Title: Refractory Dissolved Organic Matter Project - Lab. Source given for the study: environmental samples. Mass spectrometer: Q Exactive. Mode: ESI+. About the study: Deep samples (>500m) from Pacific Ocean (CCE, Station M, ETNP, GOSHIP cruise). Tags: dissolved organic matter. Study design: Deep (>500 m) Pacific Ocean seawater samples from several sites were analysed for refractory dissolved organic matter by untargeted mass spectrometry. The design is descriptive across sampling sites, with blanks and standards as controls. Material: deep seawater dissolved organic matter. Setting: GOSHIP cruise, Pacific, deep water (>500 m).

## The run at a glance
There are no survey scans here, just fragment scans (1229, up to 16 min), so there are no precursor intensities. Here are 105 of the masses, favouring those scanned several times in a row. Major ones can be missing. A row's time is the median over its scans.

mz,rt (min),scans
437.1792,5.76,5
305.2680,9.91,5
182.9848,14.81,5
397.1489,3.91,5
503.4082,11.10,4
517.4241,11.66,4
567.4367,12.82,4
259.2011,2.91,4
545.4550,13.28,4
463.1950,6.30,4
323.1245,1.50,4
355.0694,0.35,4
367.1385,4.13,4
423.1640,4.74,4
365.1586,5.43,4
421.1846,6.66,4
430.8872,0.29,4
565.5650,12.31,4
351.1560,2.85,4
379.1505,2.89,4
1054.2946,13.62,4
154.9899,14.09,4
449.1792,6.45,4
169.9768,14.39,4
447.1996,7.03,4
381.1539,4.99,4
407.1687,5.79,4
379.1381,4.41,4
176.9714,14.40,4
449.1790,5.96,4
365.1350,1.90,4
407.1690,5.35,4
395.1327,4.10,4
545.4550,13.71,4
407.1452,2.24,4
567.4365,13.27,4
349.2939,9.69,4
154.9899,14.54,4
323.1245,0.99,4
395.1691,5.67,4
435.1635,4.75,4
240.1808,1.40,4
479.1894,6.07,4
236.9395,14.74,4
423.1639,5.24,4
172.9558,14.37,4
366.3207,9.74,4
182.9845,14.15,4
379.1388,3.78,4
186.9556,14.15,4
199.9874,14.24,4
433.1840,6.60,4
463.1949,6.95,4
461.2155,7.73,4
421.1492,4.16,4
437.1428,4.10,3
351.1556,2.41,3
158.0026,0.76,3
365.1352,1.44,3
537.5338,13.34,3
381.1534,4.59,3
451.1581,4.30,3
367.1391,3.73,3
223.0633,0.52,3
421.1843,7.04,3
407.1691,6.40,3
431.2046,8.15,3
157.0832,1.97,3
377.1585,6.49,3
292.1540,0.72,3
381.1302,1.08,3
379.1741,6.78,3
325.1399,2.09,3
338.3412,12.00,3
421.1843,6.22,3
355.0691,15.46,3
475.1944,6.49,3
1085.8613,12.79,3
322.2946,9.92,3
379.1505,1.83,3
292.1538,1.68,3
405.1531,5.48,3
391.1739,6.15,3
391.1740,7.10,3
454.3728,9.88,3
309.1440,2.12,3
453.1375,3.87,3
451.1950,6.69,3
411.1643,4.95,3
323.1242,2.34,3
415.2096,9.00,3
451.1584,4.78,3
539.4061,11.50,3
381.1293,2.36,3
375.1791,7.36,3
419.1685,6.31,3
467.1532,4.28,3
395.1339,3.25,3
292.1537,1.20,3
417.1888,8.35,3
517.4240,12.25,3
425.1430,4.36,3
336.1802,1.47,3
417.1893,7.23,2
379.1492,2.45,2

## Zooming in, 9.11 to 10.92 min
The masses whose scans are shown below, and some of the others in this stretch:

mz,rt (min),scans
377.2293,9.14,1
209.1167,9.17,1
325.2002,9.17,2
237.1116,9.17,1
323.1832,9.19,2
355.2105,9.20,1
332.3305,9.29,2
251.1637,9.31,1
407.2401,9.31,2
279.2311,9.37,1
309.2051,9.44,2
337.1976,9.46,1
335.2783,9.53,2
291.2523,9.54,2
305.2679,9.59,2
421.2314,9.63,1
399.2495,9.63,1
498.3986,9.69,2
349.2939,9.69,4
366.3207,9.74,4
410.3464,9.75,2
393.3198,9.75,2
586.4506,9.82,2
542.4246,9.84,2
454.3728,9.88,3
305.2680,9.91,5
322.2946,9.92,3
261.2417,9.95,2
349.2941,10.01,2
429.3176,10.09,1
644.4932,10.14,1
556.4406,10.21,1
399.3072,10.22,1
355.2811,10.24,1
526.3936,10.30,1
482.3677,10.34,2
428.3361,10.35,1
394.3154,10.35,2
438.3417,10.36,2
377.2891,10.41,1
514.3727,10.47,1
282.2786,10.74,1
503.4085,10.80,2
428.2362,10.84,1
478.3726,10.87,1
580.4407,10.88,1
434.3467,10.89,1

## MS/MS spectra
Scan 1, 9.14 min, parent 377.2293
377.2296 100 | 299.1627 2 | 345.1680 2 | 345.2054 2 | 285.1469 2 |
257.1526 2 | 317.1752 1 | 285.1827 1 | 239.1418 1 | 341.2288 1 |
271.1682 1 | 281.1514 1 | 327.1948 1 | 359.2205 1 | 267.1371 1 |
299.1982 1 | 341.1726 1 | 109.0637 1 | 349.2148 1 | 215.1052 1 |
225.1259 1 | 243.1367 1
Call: Tentative composition C20H34NaO5+. Another ion of the same compound would help confirm this.

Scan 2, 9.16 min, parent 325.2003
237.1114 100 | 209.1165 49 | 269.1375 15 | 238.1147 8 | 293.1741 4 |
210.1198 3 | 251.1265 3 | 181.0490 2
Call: Likely formula C18H28O5 ([M+H]+, ion C18H29O5+).
Annotated peaks: 209.1165 C12H17O3+ | 237.1114 C13H17O4+ | 269.1375 C14H21O5+

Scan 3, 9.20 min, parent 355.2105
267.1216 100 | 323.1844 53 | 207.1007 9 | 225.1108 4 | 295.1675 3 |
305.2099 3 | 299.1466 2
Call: Losses from the precursor: CH4O to 323.1844. Ranked ion formulas (unconfirmed): C19H31O6+, score 0.83. Under C19H31O6+: assigned product ions: 323.1844 C18H27O5+, 267.1216 C14H19O5+, 225.1108 C12H17O4+, 207.1007 C12H15O3+.

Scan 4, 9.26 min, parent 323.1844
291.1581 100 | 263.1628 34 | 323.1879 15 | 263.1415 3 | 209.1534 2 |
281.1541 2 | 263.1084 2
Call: Likely formula C18H26O5 ([M+H]+, ion C18H27O5+).
Annotated peaks: 263.1628 C16H23O3+ | 291.1581 C17H23O4+

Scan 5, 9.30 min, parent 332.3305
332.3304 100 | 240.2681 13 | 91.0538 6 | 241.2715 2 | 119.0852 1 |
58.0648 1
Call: The ion is C23H42N+. Likely class: Benzene and substituted derivatives.
Annotated peaks: 58.0648 C3H8N+ | 91.0538 C7H7+ | 119.0852 C9H11+ | 240.2681 C16H34N+ | 332.3304 C23H42N+ (precursor)

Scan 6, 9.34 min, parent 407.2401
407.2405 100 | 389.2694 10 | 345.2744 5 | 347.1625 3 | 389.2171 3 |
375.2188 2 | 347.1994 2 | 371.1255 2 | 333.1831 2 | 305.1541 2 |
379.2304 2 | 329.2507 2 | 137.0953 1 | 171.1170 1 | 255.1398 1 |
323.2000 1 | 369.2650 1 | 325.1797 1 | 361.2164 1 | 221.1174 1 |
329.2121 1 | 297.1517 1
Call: Low-mass fragments fit 137.0953 C9H13O+.

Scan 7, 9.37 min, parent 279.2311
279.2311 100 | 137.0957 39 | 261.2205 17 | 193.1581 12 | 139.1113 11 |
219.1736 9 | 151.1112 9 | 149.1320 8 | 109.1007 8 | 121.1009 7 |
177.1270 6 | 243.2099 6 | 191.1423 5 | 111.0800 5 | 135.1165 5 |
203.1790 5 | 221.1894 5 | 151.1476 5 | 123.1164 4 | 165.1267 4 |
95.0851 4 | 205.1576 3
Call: The ion is C18H31O2+.
Annotated peaks: 95.0851 C7H11+ | 109.1007 C8H13+ | 111.0800 C7H11O+ | 121.1009 C9H13+ | 123.1164 C9H15+ | 135.1165 C10H15+ | 137.0957 C9H13O+ | 139.1113 C9H15O+ | 149.1320 C11H17+ | 151.1112 C10H15O+ | 151.1476 C11H19+ | 165.1267 C11H17O+ | 177.1270 C12H17O+ | 191.1423 C13H19O+ | 193.1581 C13H21O+ | 203.1790 C15H23+ | 205.1576 C14H21O+ | 219.1736 C15H23O+ | 221.1894 C15H25O+ | 243.2099 C18H27+ | 261.2205 C18H29O+ | 279.2311 C18H31O2+ (precursor)

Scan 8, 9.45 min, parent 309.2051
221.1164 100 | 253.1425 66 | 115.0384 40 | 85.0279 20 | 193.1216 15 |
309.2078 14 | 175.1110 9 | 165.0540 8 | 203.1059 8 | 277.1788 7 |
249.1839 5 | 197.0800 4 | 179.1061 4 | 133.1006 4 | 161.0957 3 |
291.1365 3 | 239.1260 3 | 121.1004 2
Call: The ion is C18H29O4+.
Annotated peaks: 85.0279 C4H5O2+ | 115.0384 C5H7O3+ | 165.0540 C9H9O3+ | 175.1110 C12H15O+ | 179.1061 C11H15O2+ | 193.1216 C12H17O2+ | 197.0800 C10H13O4+ | 221.1164 C13H17O3+ | 249.1839 C16H25O2+ | 253.1425 C14H21O4+ | 277.1788 C17H25O3+ | 309.2078 C18H29O4+ (precursor)

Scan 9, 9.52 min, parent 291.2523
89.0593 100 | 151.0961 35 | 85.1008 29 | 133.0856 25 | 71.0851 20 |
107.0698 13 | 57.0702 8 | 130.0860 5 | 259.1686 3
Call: Likely formula C16H34O4 ([M+H]+, ion C16H35O4+). Likely class: Organooxygen compounds.
Annotated peaks: 57.0702 C4H9+ | 71.0851 C5H11+ | 85.1008 C6H13+ | 107.0698 C4H11O3+ | 151.0961 C6H15O4+

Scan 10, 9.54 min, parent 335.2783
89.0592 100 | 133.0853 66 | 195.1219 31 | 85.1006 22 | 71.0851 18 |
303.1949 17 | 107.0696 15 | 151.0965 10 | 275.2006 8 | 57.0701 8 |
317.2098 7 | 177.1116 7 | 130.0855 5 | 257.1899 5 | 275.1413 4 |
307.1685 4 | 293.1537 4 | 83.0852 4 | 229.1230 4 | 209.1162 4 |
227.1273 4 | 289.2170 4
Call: Tentatively 2-[2-[2-(2-decoxyethoxy)ethoxy]ethoxy]ethanol, CCCCCCCCCCOCCOCCOCCOCCO or a related isomer (C18H38O5, [M+H]+). Likely class: Organooxygen compounds.
Annotated peaks: 57.0701 C4H9+ | 71.0851 C5H11+ | 85.1006 C6H13+ | 107.0696 C4H11O3+ | 151.0965 C6H15O4+ | 195.1219 C8H19O5+

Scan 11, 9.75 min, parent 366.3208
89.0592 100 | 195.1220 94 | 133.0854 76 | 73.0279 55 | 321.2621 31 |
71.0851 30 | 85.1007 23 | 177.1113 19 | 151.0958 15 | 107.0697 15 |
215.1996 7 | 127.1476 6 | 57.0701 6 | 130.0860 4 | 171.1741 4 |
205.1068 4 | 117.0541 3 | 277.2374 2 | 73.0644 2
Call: Likely formula C19H40O5 ([M+NH4]+, ion C19H44NO5+). Likely class: Organooxygen compounds.
Annotated peaks: 57.0701 C4H9+ | 71.0851 C5H11+ | 73.0279 C3H5O2+ | 85.1007 C6H13+ | 107.0697 C4H11O3+ | 127.1476 C9H19+ | 151.0958 C6H15O4+ | 195.1220 C8H19O5+ | 321.2621 C17H37O5+
Chance of each structure for C19H40O5 [M+NH4]+: 2-[2-[2-(2-undecoxyethoxy)ethoxy]ethoxy]ethanol, CCCCCCCCCCCOCCOCCOCCOCCO, p=22% | something else, p=78%

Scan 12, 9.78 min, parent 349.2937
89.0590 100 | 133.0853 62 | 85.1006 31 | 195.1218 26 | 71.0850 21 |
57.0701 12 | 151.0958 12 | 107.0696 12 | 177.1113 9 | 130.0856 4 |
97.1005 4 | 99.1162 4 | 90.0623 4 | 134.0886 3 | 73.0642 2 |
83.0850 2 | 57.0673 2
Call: Elutes with scan 11, and together they fit one molecule, C19H40O5, as [M+NH4]+ there and [M+H]+ here. The ion is then C19H41O5+.
Annotated peaks: 57.0701 C4H9+ | 71.0850 C5H11+ | 85.1006 C6H13+ | 107.0696 C4H11O3+ | 151.0958 C6H15O4+ | 195.1218 C8H19O5+

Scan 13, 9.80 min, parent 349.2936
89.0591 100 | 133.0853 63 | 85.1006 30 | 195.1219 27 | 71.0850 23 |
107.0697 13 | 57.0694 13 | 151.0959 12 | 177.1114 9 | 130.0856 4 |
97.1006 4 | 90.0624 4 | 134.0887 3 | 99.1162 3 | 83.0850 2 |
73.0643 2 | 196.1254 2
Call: Appears at about the same time as scan 11, and the two masses fit one molecule, C19H40O5, as [M+NH4]+ there and [M+H]+ here. The ion is then C19H41O5+.
Annotated peaks: 57.0694 C4H9+ | 71.0850 C5H11+ | 73.0643 C4H9O+ | 83.0850 C6H11+ | 85.1006 C6H13+ | 97.1006 C7H13+ | 99.1162 C7H15+ | 107.0697 C4H11O3+ | 151.0959 C6H15O4+ | 195.1219 C8H19O5+

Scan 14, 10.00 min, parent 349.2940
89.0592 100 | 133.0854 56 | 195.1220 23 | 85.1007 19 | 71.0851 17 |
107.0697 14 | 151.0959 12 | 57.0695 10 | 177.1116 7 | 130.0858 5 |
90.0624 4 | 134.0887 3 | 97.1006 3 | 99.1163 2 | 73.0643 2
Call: Likely formula C19H40O5 ([M+H]+, ion C19H41O5+). Likely class: Organooxygen compounds.
Annotated peaks: 57.0695 C4H9+ | 71.0851 C5H11+ | 85.1007 C6H13+ | 107.0697 C4H11O3+ | 151.0959 C6H15O4+ | 195.1220 C8H19O5+

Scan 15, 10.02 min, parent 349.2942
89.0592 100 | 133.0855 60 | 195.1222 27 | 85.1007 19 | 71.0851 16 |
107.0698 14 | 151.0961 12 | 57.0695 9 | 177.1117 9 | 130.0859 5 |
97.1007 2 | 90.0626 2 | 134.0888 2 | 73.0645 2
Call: Likely formula C19H40O5 ([M+H]+, ion C19H41O5+). Likely class: Organooxygen compounds.
Annotated peaks: 57.0695 C4H9+ | 71.0851 C5H11+ | 85.1007 C6H13+ | 107.0698 C4H11O3+ | 151.0961 C6H15O4+ | 195.1222 C8H19O5+

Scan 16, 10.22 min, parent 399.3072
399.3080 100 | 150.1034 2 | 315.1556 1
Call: Tentatively 2-[2-[2-(2-tridecoxyethoxy)ethoxy]ethoxy]ethanol, CCCCCCCCCCCCCOCCOCCOCCOCCO or a related isomer (C21H44O5, [M+Na]+). Likely class: Organooxygen compounds. Another ion of the same compound would help confirm this.
Annotated peaks: 150.1034 C10H14O+• | 399.3080 C21H44NaO5+ (precursor)

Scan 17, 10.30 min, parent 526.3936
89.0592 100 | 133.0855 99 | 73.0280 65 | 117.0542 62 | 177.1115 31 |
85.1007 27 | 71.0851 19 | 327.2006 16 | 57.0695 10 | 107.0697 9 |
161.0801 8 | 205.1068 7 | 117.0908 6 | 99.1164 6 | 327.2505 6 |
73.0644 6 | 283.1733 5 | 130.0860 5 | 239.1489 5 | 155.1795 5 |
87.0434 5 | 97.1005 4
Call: Likely formula C26H52O9 ([M+NH4]+, ion C26H56NO9+). Likely class: Carboxylic acids and derivatives.
Annotated peaks: 57.0695 C4H9+ | 71.0851 C5H11+ | 73.0280 C3H5O2+ | 73.0644 C4H9O+ | 85.1007 C6H13+ | 87.0434 C4H7O2+ | 89.0592 C4H9O2+ | 97.1005 C7H13+ | 99.1164 C7H15+ | 107.0697 C4H11O3+ | 117.0542 C5H9O3+ | 117.0908 C6H13O2+ | 133.0855 C6H13O3+ | 155.1795 C11H23+ | 161.0801 C7H13O4+ | 177.1115 C8H17O4+ | 205.1068 C9H17O5+ | 283.1733 C12H27O7+ | 327.2006 C14H31O8+
Chance of each structure for C26H52O9 [M+NH4]+: CCCCCCCCCCCOCCOCCOCCOCCOCCOCCOCCOC=O (in silico), p=14% | something else, p=86%

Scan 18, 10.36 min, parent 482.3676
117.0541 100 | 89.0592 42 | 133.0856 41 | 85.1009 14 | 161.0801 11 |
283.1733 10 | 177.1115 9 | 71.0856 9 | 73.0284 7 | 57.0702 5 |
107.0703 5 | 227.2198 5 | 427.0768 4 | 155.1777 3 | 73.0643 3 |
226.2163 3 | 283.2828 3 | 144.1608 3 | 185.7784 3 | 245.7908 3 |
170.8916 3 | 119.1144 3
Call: Likely formula C24H48O8 ([M+NH4]+, ion C24H52NO8+). Likely class: Carboxylic acids and derivatives.
Annotated peaks: 57.0702 C4H9+ | 71.0856 C5H11+ | 73.0284 C3H5O2+ | 85.1009 C6H13+ | 89.0592 C4H9O2+ | 107.0703 C4H11O3+ | 117.0541 C5H9O3+ | 133.0856 C6H13O3+ | 161.0801 C7H13O4+ | 177.1115 C8H17O4+ | 283.1733 C12H27O7+
Chance of each structure for C24H48O8 [M+NH4]+: CCCCCCCCCCCOCCOCCOCCOCCOCCOCC(=O)OC (in silico), p=17% | something else, p=83%

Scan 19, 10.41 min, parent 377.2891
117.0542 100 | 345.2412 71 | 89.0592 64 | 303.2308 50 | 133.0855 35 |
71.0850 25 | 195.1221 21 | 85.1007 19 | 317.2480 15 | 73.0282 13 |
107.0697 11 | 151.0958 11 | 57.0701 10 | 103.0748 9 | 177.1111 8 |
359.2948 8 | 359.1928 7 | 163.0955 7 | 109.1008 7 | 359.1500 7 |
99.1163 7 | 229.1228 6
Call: Likely formula C20H40O6 ([M+H]+, ion C20H41O6+).
Annotated peaks: 57.0701 C4H9+ | 71.0850 C5H11+ | 73.0282 C3H5O2+ | 85.1007 C6H13+ | 89.0592 C4H9O2+ | 99.1163 C7H15+ | 103.0748 C5H11O2+ | 107.0697 C4H11O3+ | 109.1008 C8H13+ | 117.0542 C5H9O3+ | 133.0855 C6H13O3+ | 151.0958 C6H15O4+ | 163.0955 C7H15O4+ | 177.1111 C8H17O4+ | 195.1221 C8H19O5+

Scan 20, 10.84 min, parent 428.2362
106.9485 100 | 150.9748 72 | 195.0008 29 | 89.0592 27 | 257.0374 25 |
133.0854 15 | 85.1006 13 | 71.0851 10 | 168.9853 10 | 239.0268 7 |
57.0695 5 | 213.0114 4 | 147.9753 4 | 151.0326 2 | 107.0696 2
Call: Low-mass fragments fit 133.0854 C6H13O3+, 89.0592 C4H9O2+, 85.1006 C6H13+, 71.0851 C5H11+, 57.0695 C4H9+. Often a marker: 89.0592 (polyethylene glycol unit); isomers are possible.

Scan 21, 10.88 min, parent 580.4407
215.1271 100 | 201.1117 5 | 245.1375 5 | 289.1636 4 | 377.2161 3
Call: Ranked ion formulas (unconfirmed): C30H62NO9+, score 0.87. Under C30H62NO9+: peaks explained: 245.1375 C12H21O5+, 215.1271 C11H19O4+, 201.1117 C10H17O4+.

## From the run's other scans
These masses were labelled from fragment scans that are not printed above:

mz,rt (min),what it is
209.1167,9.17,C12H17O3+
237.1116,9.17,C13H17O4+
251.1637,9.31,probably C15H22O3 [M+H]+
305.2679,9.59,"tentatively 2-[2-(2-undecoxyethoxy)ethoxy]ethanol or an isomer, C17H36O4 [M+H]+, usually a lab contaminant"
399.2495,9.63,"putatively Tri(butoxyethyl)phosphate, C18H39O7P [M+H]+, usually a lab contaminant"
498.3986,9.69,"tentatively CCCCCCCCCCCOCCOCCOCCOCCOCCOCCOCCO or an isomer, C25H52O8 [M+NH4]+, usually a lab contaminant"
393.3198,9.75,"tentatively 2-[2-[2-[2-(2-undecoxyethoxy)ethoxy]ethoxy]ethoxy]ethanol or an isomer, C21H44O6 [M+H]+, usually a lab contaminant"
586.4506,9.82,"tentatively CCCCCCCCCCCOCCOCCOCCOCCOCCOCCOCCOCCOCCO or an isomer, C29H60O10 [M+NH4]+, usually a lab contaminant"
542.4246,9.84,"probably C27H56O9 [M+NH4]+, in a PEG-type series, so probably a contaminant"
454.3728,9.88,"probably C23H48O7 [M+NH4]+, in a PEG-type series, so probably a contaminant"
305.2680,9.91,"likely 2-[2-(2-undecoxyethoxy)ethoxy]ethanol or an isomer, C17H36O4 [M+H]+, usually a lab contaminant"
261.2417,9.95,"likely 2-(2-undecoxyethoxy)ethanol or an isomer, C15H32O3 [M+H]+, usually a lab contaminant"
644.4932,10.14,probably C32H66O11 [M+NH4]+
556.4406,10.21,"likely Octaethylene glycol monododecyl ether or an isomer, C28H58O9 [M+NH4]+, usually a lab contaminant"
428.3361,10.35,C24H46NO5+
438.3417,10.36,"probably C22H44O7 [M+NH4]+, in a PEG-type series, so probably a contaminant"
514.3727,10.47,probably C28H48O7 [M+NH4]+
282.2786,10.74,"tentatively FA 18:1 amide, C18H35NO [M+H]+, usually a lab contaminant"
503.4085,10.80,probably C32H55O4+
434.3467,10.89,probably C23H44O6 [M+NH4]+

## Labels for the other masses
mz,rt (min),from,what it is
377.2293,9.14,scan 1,tentatively C20H34NaO5+
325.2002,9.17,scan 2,probably C18H28O5 [M+H]+
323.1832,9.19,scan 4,probably C18H26O5 [M+H]+
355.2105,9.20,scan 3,unlabelled
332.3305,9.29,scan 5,C23H42N+
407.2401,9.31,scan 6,unlabelled
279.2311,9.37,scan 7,C18H31O2+
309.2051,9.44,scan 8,C18H29O4+
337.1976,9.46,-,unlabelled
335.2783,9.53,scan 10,"tentatively 2-[2-[2-(2-decoxyethoxy)ethoxy]ethoxy]ethanol or an isomer, C18H38O5 [M+H]+, usually a lab contaminant"
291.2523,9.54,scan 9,probably C16H34O4 [M+H]+
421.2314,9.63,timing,"probably [M+Na]+ of the molecule that gives 399.2495 (putatively Tri(butoxyethyl)phosphate), usually a lab contaminant"
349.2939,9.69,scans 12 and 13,probably C19H40O5 [M+H]+
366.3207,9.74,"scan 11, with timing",probably [M+NH4]+ of the molecule that gives 349.2939 (C19H40O5)
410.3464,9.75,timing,"probably [M+NH4]+ of the molecule that gives 393.3198 (C21H44O6), usually a lab contaminant"
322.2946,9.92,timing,"probably [M+NH4]+ of the molecule that gives 305.2680 (likely 2-[2-(2-undecoxyethoxy)ethoxy]ethanol or an isomer), usually a lab contaminant"
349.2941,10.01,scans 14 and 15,probably C19H40O5 [M+H]+
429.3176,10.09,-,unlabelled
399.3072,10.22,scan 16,"tentatively 2-[2-[2-(2-tridecoxyethoxy)ethoxy]ethoxy]ethanol or an isomer, C21H44O5 [M+Na]+, usually a lab contaminant"
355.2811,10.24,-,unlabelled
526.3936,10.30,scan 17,"probably C26H52O9 [M+NH4]+, in a PEG-type series, so probably a contaminant"
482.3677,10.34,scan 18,"probably C24H48O8 [M+NH4]+, in a PEG-type series, so probably a contaminant"
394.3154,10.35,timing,probably [M+NH4]+ of the molecule that gives 377.2891 (C20H40O6)
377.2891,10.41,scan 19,probably C20H40O6 [M+H]+
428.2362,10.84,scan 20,unlabelled
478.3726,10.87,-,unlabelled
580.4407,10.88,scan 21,unlabelled

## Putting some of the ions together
- At 9.63 min, 2 masses probably come from one molecule, putatively Tri(butoxyethyl)phosphate (C18H39O7P), usually a lab contaminant: 399.2495 [M+H]+ and 421.2314 [M+Na]+.
- At 9.69 min, 2 masses probably come from one molecule, C19H40O5: 349.2939 [M+H]+ and 366.3207 [M+NH4]+.
- At 9.75 min, 2 masses probably come from one molecule, tentatively 2-[2-[2-[2-(2-undecoxyethoxy)ethoxy]ethoxy]ethoxy]ethanol or an isomer (C21H44O6), usually a lab contaminant: 393.3198 [M+H]+ and 410.3464 [M+NH4]+.
- At 9.91 min, 2 masses probably come from one molecule, likely 2-[2-(2-undecoxyethoxy)ethoxy]ethanol or an isomer (C17H36O4), usually a lab contaminant: 305.2680 [M+H]+ and 322.2946 [M+NH4]+.
- At 10.41 min, 2 masses probably come from one molecule, C20H40O6: 377.2891 [M+H]+ and 394.3154 [M+NH4]+.